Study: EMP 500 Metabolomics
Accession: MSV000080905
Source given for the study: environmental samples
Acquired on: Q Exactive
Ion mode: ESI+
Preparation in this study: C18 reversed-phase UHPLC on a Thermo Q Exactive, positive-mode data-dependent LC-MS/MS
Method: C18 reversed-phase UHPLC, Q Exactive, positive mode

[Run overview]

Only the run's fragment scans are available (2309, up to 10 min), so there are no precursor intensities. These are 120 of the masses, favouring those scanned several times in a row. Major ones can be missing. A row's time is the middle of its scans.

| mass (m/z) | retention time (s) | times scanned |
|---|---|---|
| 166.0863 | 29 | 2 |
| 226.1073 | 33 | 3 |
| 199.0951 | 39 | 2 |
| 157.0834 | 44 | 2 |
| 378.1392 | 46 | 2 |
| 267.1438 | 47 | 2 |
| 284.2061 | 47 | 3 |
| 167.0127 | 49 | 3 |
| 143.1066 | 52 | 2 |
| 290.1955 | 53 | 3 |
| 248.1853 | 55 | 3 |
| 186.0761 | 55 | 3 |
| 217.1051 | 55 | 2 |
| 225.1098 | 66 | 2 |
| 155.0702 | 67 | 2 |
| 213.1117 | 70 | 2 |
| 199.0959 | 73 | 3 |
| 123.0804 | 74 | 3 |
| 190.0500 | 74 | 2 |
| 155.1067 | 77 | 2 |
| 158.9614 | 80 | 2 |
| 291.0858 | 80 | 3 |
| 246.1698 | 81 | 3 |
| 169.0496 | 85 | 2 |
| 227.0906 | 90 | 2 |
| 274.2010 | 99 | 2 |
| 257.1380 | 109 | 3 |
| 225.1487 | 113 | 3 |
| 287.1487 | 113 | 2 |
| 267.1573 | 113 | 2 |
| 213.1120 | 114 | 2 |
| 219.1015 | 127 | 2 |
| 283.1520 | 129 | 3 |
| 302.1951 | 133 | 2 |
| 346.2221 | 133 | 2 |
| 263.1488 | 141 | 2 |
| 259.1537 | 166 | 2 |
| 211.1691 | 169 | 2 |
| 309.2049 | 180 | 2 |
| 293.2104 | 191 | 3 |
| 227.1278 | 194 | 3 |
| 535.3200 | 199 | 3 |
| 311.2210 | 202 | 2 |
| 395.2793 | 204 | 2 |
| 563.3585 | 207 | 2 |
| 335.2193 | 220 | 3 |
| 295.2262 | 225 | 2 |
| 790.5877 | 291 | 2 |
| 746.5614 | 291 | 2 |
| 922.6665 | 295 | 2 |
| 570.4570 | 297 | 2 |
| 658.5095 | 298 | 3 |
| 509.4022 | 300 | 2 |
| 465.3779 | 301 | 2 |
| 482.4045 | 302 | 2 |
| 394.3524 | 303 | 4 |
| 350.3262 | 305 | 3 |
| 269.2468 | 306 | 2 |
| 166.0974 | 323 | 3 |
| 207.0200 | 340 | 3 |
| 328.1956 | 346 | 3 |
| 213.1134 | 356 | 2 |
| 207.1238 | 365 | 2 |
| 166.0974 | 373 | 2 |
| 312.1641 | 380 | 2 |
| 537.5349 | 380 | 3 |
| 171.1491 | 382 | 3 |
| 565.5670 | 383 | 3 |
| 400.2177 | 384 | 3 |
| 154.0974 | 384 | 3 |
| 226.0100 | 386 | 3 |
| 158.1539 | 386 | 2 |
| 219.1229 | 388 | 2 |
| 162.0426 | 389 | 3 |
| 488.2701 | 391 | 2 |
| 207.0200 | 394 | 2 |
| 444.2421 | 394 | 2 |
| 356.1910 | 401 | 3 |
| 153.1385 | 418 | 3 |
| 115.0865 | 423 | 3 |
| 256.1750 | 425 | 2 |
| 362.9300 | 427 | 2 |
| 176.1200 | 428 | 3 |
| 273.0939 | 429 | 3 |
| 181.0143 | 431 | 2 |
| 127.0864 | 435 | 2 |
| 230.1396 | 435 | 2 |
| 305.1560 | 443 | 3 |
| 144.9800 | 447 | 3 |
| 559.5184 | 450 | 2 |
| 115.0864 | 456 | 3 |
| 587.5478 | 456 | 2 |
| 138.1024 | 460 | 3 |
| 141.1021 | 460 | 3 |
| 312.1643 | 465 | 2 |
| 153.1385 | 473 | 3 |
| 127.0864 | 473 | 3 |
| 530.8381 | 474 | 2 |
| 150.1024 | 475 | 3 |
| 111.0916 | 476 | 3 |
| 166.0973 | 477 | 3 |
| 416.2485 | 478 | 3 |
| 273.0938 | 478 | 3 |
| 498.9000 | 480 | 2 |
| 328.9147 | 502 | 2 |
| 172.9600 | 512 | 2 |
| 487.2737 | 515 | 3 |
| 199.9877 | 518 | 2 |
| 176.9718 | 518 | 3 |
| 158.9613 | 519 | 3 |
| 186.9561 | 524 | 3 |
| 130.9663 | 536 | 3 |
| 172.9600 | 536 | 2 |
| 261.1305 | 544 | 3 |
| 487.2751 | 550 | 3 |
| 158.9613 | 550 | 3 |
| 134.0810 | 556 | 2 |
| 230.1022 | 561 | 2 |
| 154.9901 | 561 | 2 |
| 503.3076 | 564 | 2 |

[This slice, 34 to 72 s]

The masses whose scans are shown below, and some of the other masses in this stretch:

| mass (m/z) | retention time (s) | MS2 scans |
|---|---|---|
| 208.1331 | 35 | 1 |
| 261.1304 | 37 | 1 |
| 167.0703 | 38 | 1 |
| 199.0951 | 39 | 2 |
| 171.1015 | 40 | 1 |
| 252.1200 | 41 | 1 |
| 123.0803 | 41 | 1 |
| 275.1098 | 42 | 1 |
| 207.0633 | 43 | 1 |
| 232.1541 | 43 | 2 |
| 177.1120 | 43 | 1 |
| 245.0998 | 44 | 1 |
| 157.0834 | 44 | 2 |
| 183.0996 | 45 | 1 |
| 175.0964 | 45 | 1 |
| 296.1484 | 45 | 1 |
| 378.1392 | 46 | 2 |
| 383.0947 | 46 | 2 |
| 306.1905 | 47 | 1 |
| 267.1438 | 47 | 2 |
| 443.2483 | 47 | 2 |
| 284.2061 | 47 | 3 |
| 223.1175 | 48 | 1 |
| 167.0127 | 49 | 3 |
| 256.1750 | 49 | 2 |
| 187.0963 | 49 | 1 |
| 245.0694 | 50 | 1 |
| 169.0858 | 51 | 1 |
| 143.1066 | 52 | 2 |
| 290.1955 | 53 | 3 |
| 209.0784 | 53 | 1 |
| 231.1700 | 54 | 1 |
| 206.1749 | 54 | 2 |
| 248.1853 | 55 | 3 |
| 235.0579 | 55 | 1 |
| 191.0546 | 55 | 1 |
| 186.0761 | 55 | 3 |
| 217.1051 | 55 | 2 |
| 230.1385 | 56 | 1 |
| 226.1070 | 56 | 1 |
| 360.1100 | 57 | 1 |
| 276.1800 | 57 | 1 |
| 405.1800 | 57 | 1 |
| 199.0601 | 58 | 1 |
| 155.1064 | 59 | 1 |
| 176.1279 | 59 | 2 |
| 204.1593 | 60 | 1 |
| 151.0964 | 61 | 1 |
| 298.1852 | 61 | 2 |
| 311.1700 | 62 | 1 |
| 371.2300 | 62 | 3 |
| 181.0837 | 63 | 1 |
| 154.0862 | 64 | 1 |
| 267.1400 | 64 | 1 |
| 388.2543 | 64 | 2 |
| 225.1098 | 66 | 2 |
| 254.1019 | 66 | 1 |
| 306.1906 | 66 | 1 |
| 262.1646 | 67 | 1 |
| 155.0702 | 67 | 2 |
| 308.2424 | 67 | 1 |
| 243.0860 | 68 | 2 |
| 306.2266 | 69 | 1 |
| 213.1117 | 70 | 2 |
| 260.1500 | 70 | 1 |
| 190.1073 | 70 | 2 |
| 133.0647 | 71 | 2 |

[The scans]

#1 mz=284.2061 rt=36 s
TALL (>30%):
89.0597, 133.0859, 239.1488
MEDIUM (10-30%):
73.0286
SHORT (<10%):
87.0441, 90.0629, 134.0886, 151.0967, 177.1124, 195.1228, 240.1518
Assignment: Ion C12H30NO6+, likely [M+NH4]+ of C12H26O6; structure open. Class: Organooxygen compounds.
Chance of each structure for C12H26O6 [M+NH4]+: 3,6,9,12,15-Pentaoxaheptadecan-1-ol, CCOCCOCCOCCOCCOCCO, p=0.54; other, p=0.46
Assigned peaks: 239.1488 C10H23O6+ (C2H7N lost); 151.0967 C6H15O4+ (C6H15NO2 lost); 133.0859 C6H13O3+; 89.0597 C4H9O2+; 73.0286 C3H5O2+

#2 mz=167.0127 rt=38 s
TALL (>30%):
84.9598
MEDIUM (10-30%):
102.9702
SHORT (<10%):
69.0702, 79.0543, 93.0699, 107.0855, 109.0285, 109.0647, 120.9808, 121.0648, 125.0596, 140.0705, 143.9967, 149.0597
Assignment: Probably not a sample metabolite as such: calcium adduct ion, CaC5H7N2O2+.

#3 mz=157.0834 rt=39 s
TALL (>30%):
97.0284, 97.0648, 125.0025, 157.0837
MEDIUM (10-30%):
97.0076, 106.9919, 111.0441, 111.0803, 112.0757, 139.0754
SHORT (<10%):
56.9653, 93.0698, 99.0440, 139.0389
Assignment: Ion formula probably C6H14NaO3+. A better scan would help confirm this.

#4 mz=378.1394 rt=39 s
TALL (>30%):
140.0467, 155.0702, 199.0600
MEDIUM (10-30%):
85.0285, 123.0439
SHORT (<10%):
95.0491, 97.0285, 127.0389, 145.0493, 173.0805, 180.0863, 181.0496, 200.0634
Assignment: Glucosyringic acid, COc1cc(C(=O)O)cc(OC)c1OC1OC(CO)C(O)C(O)C1O or a close isomer (C15H20O10, [M+NH4]+). Class: Tannins.
Chance of each structure for C15H20O10 [M+NH4]+: Glucosyringic acid, COc1cc(C(=O)O)cc(OC)c1OC1OC(CO)C(O)C(O)C1O, p=0.40; Benzoic acid + 1O, 2MeO, O-Hex, COc1cc(C(=O)OC2OC(CO)C(O)C(O)C2O)cc(OC)c1O, p=0.12; other, p=0.48
Assigned peaks: 199.0600 C9H11O5+ (C6H13NO5 lost); 181.0496 C9H9O4+ (C6H15NO6 lost); 180.0863 C6H14NO5+ (C9H10O5 lost); 155.0702 C8H11O3+; 145.0493 C6H9O4+; 140.0467 C7H8O3+•; 123.0439 C7H7O2+; 95.0491 C6H7O+; 85.0285 C4H5O2+

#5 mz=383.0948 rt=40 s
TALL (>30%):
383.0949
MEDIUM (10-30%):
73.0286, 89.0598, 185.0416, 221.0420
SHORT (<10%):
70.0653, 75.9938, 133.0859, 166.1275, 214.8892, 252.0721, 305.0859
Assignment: Elutes with scan 4, and together they fit one molecule, C15H20O10, as [M+NH4]+ there and [M+Na]+ here. So this ion is probably C15H20NaO10+.
Chance of each structure for C15H20O10 [M+Na]+: Benzoic acid + 1O, 2MeO, O-Hex, COc1cc(C(=O)OC2OC(CO)C(O)C(O)C2O)cc(OC)c1O, p=0.04; Glucosyringic acid, COc1cc(C(=O)O)cc(OC)c1OC1OC(CO)C(O)C(O)C1O, p=0.04; COc1cc(C(=O)OC2OC(CO)C(O)C(O)C2O)cc(O)c1OC, p=0.03; other, p=0.89
Assigned peaks: 383.0949 precursor; 305.0859 C12H17O9+ (C3H3NaO lost); 221.0420 C9H10NaO5+ (C6H10O5 lost); 185.0416 C6H10NaO5+ (C9H10O5 lost); 133.0859 C6H13O3+; 89.0598 C4H9O2+; 73.0286 C3H5O2+

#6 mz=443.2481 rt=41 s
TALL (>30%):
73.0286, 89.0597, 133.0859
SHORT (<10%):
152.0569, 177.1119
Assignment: Ion C19H39O11+, likely [M+H]+ of C19H38O11; structure open.
Chance of each structure for C19H38O11 [M+H]+: O=COCCOCCOCCOCCOCCOCCOCCOCCOCCO (in silico), p=0.17; O=C(O)CCOCCOCCOCCOCCOCCOCCOCCOCCO, p=0.05; other, p=0.78
Assigned peaks: 177.1119 C8H17O4+; 133.0859 C6H13O3+; 89.0597 C4H9O2+; 73.0286 C3H5O2+

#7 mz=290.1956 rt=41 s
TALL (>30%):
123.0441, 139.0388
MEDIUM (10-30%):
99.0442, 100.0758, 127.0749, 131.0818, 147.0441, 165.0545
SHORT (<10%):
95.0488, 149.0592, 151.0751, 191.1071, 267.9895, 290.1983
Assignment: Small ions: 100.0758 C5H10NO+, 99.0442 C5H7O2+. No formula scored well. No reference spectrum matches.

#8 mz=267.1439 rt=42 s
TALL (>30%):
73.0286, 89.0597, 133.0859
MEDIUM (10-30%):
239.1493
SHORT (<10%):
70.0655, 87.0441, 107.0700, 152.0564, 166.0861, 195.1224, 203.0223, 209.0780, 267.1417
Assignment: Ion C11H23O7+, likely [M+H]+ of C11H22O7; structure open. Class: Carboxylic acids and derivatives.
Chance of each structure for C11H22O7 [M+H]+: O=COCCOCCOCCOCCOCCO (in silico), p=0.22; other, p=0.78
Assigned peaks: 267.1417 precursor; 239.1493 C10H23O6+ (CO lost); 195.1224 C8H19O5+ (C3H4O2 lost); 133.0859 C6H13O3+ (C5H10O4 lost); 89.0597 C4H9O2+ (C7H14O5 lost); 87.0441 C4H7O2+ (C7H16O5 lost); 73.0286 C3H5O2+ (C8H18O5 lost)

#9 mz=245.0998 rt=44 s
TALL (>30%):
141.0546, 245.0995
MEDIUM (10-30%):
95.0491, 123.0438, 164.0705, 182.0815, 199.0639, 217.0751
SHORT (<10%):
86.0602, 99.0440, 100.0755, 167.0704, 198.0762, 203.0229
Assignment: Small ions: 95.0491 C6H7O+, 86.0602 C4H8NO+. No formula scored well. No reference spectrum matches.

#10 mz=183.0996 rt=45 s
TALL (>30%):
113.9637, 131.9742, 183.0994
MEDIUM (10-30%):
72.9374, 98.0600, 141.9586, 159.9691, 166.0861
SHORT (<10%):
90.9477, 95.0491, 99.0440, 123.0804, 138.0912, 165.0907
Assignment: Likely inorganic or metal-containing ion. A better scan would help confirm this.

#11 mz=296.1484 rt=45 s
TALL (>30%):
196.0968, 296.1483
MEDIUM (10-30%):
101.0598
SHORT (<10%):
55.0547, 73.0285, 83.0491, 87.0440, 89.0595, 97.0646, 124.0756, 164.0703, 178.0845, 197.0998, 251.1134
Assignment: Ion formula probably C15H22NO5+.
Assigned peaks: 296.1483 precursor; 196.0968 C10H14NO3+ (C5H8O2 lost); 164.0703 C9H10NO2+ (C6H12O3 lost); 124.0756 C7H10NO+ (C8H12O4 lost); 101.0598 C5H9O2+ (C10H13NO3 lost); 87.0440 C4H7O2+; 83.0491 C5H7O+; 73.0285 C3H5O2+; 55.0547 C4H7+

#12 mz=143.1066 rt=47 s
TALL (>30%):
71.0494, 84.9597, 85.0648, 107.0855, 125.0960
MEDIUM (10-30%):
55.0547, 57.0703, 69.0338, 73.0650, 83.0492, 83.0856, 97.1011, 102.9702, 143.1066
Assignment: Ion C8H15O2+, likely [M+H]+ of C8H14O2; structure open.
Assigned peaks: 143.1066 precursor; 125.0960 C8H13O+ (H2O lost); 107.0855 C8H11+ (2 H2O lost); 97.1011 C7H13+ (CH2O2 lost); 85.0648 C5H9O+ (C3H6O lost); 83.0856 C6H11+ (C2H4O2 lost); 83.0492 C5H7O+ (C3H8O lost); 73.0650 C4H9O+ (C4H6O lost); 71.0494 C4H7O+ (C4H8O lost); 69.0338 C4H5O+ (C4H10O lost); 57.0703 C4H9+ (C4H6O2 lost); 55.0547 C4H7+ (C4H8O2 lost)

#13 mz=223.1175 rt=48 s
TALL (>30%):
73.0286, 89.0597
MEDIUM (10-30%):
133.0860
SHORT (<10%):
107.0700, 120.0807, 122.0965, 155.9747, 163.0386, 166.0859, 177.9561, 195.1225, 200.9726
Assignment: [M+H]+ of C9H18O6; a weak lead is 2-[2-[2-(2-hydroxyethoxy)ethoxy]ethoxy]ethyl formate, O=COCCOCCOCCOCCO or something close to it. Class: Carboxylic acids and derivatives.
Chance of each structure for C9H18O6 [M+H]+: 2-[2-[2-(2-hydroxyethoxy)ethoxy]ethoxy]ethyl formate, O=COCCOCCOCCOCCO, p=0.43; other, p=0.57
Assigned peaks: 195.1225 C8H19O5+ (CO lost); 133.0860 C6H13O3+ (C3H6O3 lost); 89.0597 C4H9O2+ (C5H10O4 lost); 73.0286 C3H5O2+ (C6H14O4 lost)

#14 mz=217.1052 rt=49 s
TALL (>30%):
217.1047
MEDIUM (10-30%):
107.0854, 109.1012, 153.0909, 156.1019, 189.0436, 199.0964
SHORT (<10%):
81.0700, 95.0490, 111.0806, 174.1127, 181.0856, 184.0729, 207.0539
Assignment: Small ions: 109.1012 C8H13+, 107.0854 C8H11+, 81.0700 C6H9+. No formula scored well. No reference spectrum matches.

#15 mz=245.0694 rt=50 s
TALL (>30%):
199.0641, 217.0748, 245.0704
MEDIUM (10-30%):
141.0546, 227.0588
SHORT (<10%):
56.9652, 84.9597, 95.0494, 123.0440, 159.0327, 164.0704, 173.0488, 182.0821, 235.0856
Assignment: Likely metal adduct ion.

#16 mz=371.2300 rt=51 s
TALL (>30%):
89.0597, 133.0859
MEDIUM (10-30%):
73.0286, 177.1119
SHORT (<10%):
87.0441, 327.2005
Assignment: Likely Octaethylene glycol, OCCOCCOCCOCCOCCOCCOCCOCCO or a close isomer (C16H34O9, [M+H]+).
Chance of each structure for C16H34O9 [M+H]+: Octaethylene glycol, OCCOCCOCCOCCOCCOCCOCCOCCO, p=0.46; other, p=0.54
Assigned peaks: 327.2005 C14H31O8+ (C2H4O lost); 177.1119 C8H17O4+ (C8H18O5 lost); 133.0859 C6H13O3+; 89.0597 C4H9O2+; 87.0441 C4H7O2+; 73.0286 C3H5O2+

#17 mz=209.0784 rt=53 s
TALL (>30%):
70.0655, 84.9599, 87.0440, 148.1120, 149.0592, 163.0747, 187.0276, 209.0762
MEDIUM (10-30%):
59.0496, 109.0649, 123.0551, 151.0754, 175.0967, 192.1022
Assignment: Small ions: 109.0649 C7H9O+, 87.0440 C4H7O2+, 70.0655 C4H8N+, 59.0496 C3H7O+. No formula scored well. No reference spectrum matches.

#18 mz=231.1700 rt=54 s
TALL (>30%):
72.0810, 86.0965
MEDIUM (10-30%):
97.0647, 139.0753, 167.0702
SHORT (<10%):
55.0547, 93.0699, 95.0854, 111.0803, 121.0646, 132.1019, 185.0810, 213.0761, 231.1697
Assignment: [M+H]+ of C11H22N2O3; a weak lead is ValylIsoleucine, CCC(C)C(NC(=O)C(N)C(C)C)C(=O)O or something close to it. Class: Carboxylic acids and derivatives.
Assigned peaks: 231.1697 precursor; 139.0753 C8H11O2+; 132.1019 C6H14NO2+ (C5H9NO lost); 121.0646 C8H9O+; 111.0803 C7H11O+ (C4H12N2O2 lost); 97.0647 C6H9O+ (C5H14N2O2 lost); 95.0854 C7H11+ (C4H12N2O3 lost); 93.0699 C7H9+; 86.0965 C5H12N+ (C6H11NO3 lost); 72.0810 C4H10N+ (C7H13NO3 lost); 55.0547 C4H7+ (C7H16N2O3 lost)

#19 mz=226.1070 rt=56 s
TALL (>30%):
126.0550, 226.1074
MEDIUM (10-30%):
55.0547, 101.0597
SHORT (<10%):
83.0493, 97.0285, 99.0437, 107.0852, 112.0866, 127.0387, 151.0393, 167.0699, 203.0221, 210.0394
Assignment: Ion C11H16NO4+, likely [M+H]+ of C11H15NO4; structure open.
Chance of each structure for C11H15NO4 [M+H]+: 5-(3-hydroxy-2-methyl-4-oxo-1-pyridinyl)pentanoic acid, Cc1c(O)c(=O)ccn1CCCCC(=O)O, p=0.17; other, p=0.83
Assigned peaks: 226.1074 precursor; 167.0699 C9H11O3+ (C2H5NO lost); 151.0393 C8H7O3+ (C3H9NO lost); 127.0387 C6H7O3+ (C5H9NO lost); 126.0550 C6H8NO2+ (C5H8O2 lost); 107.0852 C8H11+ (C3H5NO4 lost); 101.0597 C5H9O2+ (C6H7NO2 lost); 99.0437 C5H7O2+ (C6H9NO2 lost); 97.0285 C5H5O2+ (C6H11NO2 lost); 83.0493 C5H7O+ (C6H9NO3 lost); 55.0547 C4H7+ (C7H9NO4 lost)

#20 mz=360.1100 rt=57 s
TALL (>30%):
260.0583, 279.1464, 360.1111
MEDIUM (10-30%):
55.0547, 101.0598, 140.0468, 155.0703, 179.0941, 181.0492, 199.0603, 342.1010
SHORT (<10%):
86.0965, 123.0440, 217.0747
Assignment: Neutral losses: H2O to 342.1010. Formula candidates: C15H22NO7S+ 0.84. If right, neutral C15H21NO7S, [M+H]+. Under C15H22NO7S+: fragment formulas: 342.1010 C15H20NO6S+, 260.0583 C10H14NO5S+, 199.0603 C9H11O5+, 181.0492 C9H9O4+, 155.0703 C8H11O3+, 123.0440 C7H7O2+, 101.0598 C5H9O2+, 86.0965 C5H12N+, 55.0547 C4H7+. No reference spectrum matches.

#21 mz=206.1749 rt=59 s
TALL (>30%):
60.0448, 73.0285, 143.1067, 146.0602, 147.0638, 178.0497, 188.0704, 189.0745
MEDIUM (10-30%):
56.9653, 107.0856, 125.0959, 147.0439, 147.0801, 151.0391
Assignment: Ion formula probably C10H24NO3+. A better scan would help confirm this. Much of the strong signal is not assigned to this ion.

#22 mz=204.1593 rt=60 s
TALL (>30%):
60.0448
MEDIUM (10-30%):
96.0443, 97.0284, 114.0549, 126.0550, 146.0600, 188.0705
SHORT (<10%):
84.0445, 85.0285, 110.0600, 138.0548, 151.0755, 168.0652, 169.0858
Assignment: Ion formula probably C10H22NO3+.
Chance of each structure for C10H21NO3 [M+H]+: CCCCCC(C)NC(CO)C(=O)O, p=0.20; other, p=0.80
Assigned peaks: 110.0600 C6H8NO+; 97.0284 C5H5O2+; 96.0443 C5H6NO+; 85.0285 C4H5O2+; 84.0445 C4H6NO+; 60.0448 C2H6NO+ (C8H16O2 lost)

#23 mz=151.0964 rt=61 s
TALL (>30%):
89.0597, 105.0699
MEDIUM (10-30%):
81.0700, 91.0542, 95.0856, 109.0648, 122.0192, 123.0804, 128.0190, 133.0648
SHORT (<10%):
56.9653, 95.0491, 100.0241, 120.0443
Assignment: [M+H]+ of C6H14O4; best candidate, uncertain: Triethylene glycol, OCCOCCOCCO. Much of the strong signal is not assigned to this ion.

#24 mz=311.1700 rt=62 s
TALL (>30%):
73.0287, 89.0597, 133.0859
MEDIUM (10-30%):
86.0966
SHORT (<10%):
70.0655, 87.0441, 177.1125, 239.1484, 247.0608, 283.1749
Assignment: Small ions: 133.0859 C6H13O3+, 89.0597 C4H9O2+, 86.0966 C5H12N+, 73.0287 C3H5O2+, 70.0655 C4H8N+. No formula scored well. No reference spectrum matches.

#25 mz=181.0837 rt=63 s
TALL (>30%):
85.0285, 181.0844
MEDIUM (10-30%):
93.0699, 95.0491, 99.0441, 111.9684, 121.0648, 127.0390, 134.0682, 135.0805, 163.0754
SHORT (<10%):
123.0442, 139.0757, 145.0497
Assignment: Small ions: 123.0442 C7H7O2+, 99.0441 C5H7O2+, 85.0285 C4H5O2+. No formula scored well. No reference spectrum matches.

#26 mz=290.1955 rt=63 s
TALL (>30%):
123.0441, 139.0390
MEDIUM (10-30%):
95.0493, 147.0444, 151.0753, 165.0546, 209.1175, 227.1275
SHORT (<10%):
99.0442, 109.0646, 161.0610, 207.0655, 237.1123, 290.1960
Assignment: Ion formula probably C14H28NO5+. A better scan would help confirm this.
Assigned peaks: 290.1960 precursor; 227.1275 C12H19O4+; 209.1175 C12H17O3+; 151.0753 C9H11O2+; 147.0444 C9H7O2+; 139.0390 C7H7O3+; 123.0441 C7H7O2+; 109.0646 C7H9O+; 99.0442 C5H7O2+ (C9H21NO3 lost); 95.0493 C6H7O+

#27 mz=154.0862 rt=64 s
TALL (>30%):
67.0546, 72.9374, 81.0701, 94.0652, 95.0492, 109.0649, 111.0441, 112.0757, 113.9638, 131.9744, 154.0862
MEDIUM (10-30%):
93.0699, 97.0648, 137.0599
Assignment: Ion formula probably C8H12NO2+.
Assigned peaks: 154.0862 precursor; 137.0599 C8H9O2+ (NH3 lost); 112.0757 C6H10NO+ (C2H2O lost); 111.0441 C6H7O2+ (C2H5N lost); 109.0649 C7H9O+ (CH3NO lost); 97.0648 C6H9O+ (C2H3NO lost); 95.0492 C6H7O+ (C2H5NO lost); 94.0652 C6H8N+ (C2H4O2 lost); 93.0699 C7H9+ (CH3NO2 lost); 81.0701 C6H9+ (C2H3NO2 lost); 67.0546 C5H7+ (C3H5NO2 lost)

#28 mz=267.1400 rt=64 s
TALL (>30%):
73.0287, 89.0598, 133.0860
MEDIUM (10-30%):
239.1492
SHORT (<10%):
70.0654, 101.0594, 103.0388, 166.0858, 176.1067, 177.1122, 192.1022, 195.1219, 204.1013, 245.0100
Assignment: Small ions: 89.0598 C4H9O2+, 73.0287 C3H5O2+. No formula scored well. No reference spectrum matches.

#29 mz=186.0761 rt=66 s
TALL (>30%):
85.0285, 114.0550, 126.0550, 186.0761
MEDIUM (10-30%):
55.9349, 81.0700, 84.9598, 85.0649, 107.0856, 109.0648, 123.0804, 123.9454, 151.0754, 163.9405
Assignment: Ion formula probably C8H12NO4+.
Assigned peaks: 186.0761 precursor; 126.0550 C6H8NO2+ (C2H4O2 lost); 114.0550 C5H8NO2+ (C3H4O2 lost); 109.0648 C7H9O+ (CH3NO3 lost); 85.0649 C5H9O+ (C3H3NO3 lost); 85.0285 C4H5O2+ (C4H7NO2 lost); 81.0700 C6H9+ (C2H3NO4 lost)

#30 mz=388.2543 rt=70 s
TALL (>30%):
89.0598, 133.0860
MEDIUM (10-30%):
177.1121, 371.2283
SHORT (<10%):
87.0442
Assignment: Octaethylene glycol, OCCOCCOCCOCCOCCOCCOCCOCCO; C16H34O9, [M+NH4]+. No standard was run. Class: Organooxygen compounds.
Chance of each structure for C16H34O9 [M+NH4]+: Octaethylene glycol, OCCOCCOCCOCCOCCOCCOCCOCCO, p=0.90; other, p=0.10
Assigned peaks: 371.2283 C16H35O9+ (NH3 lost); 177.1121 C8H17O4+ (piece *CCOCCOCCOCCO); 133.0860 C6H13O3+ (piece *CCOCCOCCO); 89.0598 C4H9O2+ (piece *CCOCCO); 87.0442 C4H7O2+

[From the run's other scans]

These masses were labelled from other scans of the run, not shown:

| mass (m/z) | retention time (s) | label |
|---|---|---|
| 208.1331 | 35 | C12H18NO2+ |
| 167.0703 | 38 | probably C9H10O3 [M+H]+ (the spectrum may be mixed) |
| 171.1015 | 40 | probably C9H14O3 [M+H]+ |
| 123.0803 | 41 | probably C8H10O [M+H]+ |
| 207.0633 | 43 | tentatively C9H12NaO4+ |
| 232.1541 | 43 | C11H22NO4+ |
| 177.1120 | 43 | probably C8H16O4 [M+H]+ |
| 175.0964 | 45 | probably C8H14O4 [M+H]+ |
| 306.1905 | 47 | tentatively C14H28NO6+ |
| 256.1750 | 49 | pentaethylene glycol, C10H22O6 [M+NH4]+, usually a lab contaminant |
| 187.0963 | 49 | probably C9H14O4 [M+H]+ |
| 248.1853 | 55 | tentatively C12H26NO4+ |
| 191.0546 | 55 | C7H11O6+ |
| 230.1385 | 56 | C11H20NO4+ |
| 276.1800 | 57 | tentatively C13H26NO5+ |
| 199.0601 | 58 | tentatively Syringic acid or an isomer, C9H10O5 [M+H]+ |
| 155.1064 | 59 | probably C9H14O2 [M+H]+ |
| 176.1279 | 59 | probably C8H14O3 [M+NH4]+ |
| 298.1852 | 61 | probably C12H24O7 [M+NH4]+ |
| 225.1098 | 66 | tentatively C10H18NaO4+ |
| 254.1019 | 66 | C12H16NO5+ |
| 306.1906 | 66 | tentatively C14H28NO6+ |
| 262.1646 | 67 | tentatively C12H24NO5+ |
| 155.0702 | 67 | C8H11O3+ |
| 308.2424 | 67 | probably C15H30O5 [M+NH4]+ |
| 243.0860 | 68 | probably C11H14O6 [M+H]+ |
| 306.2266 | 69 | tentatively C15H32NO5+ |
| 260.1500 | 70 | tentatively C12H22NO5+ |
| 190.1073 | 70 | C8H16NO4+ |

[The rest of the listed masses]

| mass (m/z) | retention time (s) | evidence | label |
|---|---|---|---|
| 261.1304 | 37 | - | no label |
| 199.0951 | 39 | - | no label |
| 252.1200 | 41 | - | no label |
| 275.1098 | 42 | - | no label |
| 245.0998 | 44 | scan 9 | no label |
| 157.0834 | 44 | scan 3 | tentatively C6H14NaO3+ |
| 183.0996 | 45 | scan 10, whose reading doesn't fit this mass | no label |
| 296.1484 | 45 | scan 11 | tentatively C15H22NO5+ |
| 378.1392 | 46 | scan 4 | Glucosyringic acid or an isomer, C15H20O10 [M+NH4]+ |
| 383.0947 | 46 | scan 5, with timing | probably [M+Na]+ of the molecule that gives 378.1392 (Glucosyringic acid or an isomer) |
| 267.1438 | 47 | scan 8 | probably C11H22O7 [M+H]+ |
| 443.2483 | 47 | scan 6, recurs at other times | probably C19H38O11 [M+H]+ (perhaps background, or a peak's tail) |
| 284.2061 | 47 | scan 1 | probably C12H26O6 [M+NH4]+ |
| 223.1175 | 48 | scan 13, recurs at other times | tentatively 2-[2-[2-(2-hydroxyethoxy)ethoxy]ethoxy]ethyl formate or an isomer, C9H18O6 [M+H]+, usually a lab contaminant (perhaps background, or a peak's tail) |
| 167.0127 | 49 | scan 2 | probably a calcium adduct ion |
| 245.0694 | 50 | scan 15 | probably a metal adduct ion |
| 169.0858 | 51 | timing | probably [M+H-H2O]+ of the molecule that gives 187.0963 (C9H14O4) |
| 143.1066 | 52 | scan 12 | probably C8H14O2 [M+H]+ |
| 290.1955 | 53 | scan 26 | tentatively C14H28NO5+ |
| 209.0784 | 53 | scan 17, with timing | probably [M+Na]+ of the molecule that gives 187.0963 (C9H14O4) |
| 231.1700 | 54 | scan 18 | tentatively ValylIsoleucine or an isomer, C11H22N2O3 [M+H]+ |
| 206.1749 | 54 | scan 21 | tentatively C10H24NO3+ (the spectrum may be mixed) |
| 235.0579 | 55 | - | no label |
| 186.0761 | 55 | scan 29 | tentatively C8H12NO4+ |
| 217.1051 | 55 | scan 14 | no label |
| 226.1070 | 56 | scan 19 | probably C11H15NO4 [M+H]+ |
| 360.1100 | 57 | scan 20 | no label |
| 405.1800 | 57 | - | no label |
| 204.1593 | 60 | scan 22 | tentatively C10H22NO3+ |
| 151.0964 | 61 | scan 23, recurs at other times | tentatively Triethylene glycol, C6H14O4 [M+H]+ (the spectrum may be mixed), usually a lab contaminant (perhaps background, or a peak's tail) |
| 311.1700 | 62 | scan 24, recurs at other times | no label (perhaps background, or a peak's tail) |
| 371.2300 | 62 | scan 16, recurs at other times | likely Octaethylene glycol or an isomer, C16H34O9 [M+H]+, usually a lab contaminant (perhaps background, or a peak's tail) |
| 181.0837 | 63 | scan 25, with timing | probably [M+Na]+ of the molecule that gives 176.1279 (C8H14O3) |
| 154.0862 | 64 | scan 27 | tentatively C8H12NO2+ |
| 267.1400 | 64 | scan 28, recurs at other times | no label (perhaps background, or a peak's tail) |
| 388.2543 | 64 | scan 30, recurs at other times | Octaethylene glycol, C16H34O9 [M+NH4]+, usually a lab contaminant (perhaps background, or a peak's tail) |
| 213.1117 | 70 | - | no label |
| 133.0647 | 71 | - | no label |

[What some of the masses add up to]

- At 46 s, 2 masses probably come from one molecule, Glucosyringic acid or an isomer (C15H20O10): 378.1392 [M+NH4]+ and 383.0947 [M+Na]+.
- At 49 s, 3 masses probably come from one molecule, C9H14O4: 187.0963 [M+H]+, 209.0784 [M+Na]+ and 169.0858 [M+H-H2O]+.
- At 59 s, 2 masses probably come from one molecule, C8H14O3: 176.1279 [M+NH4]+ and 181.0837 [M+Na]+.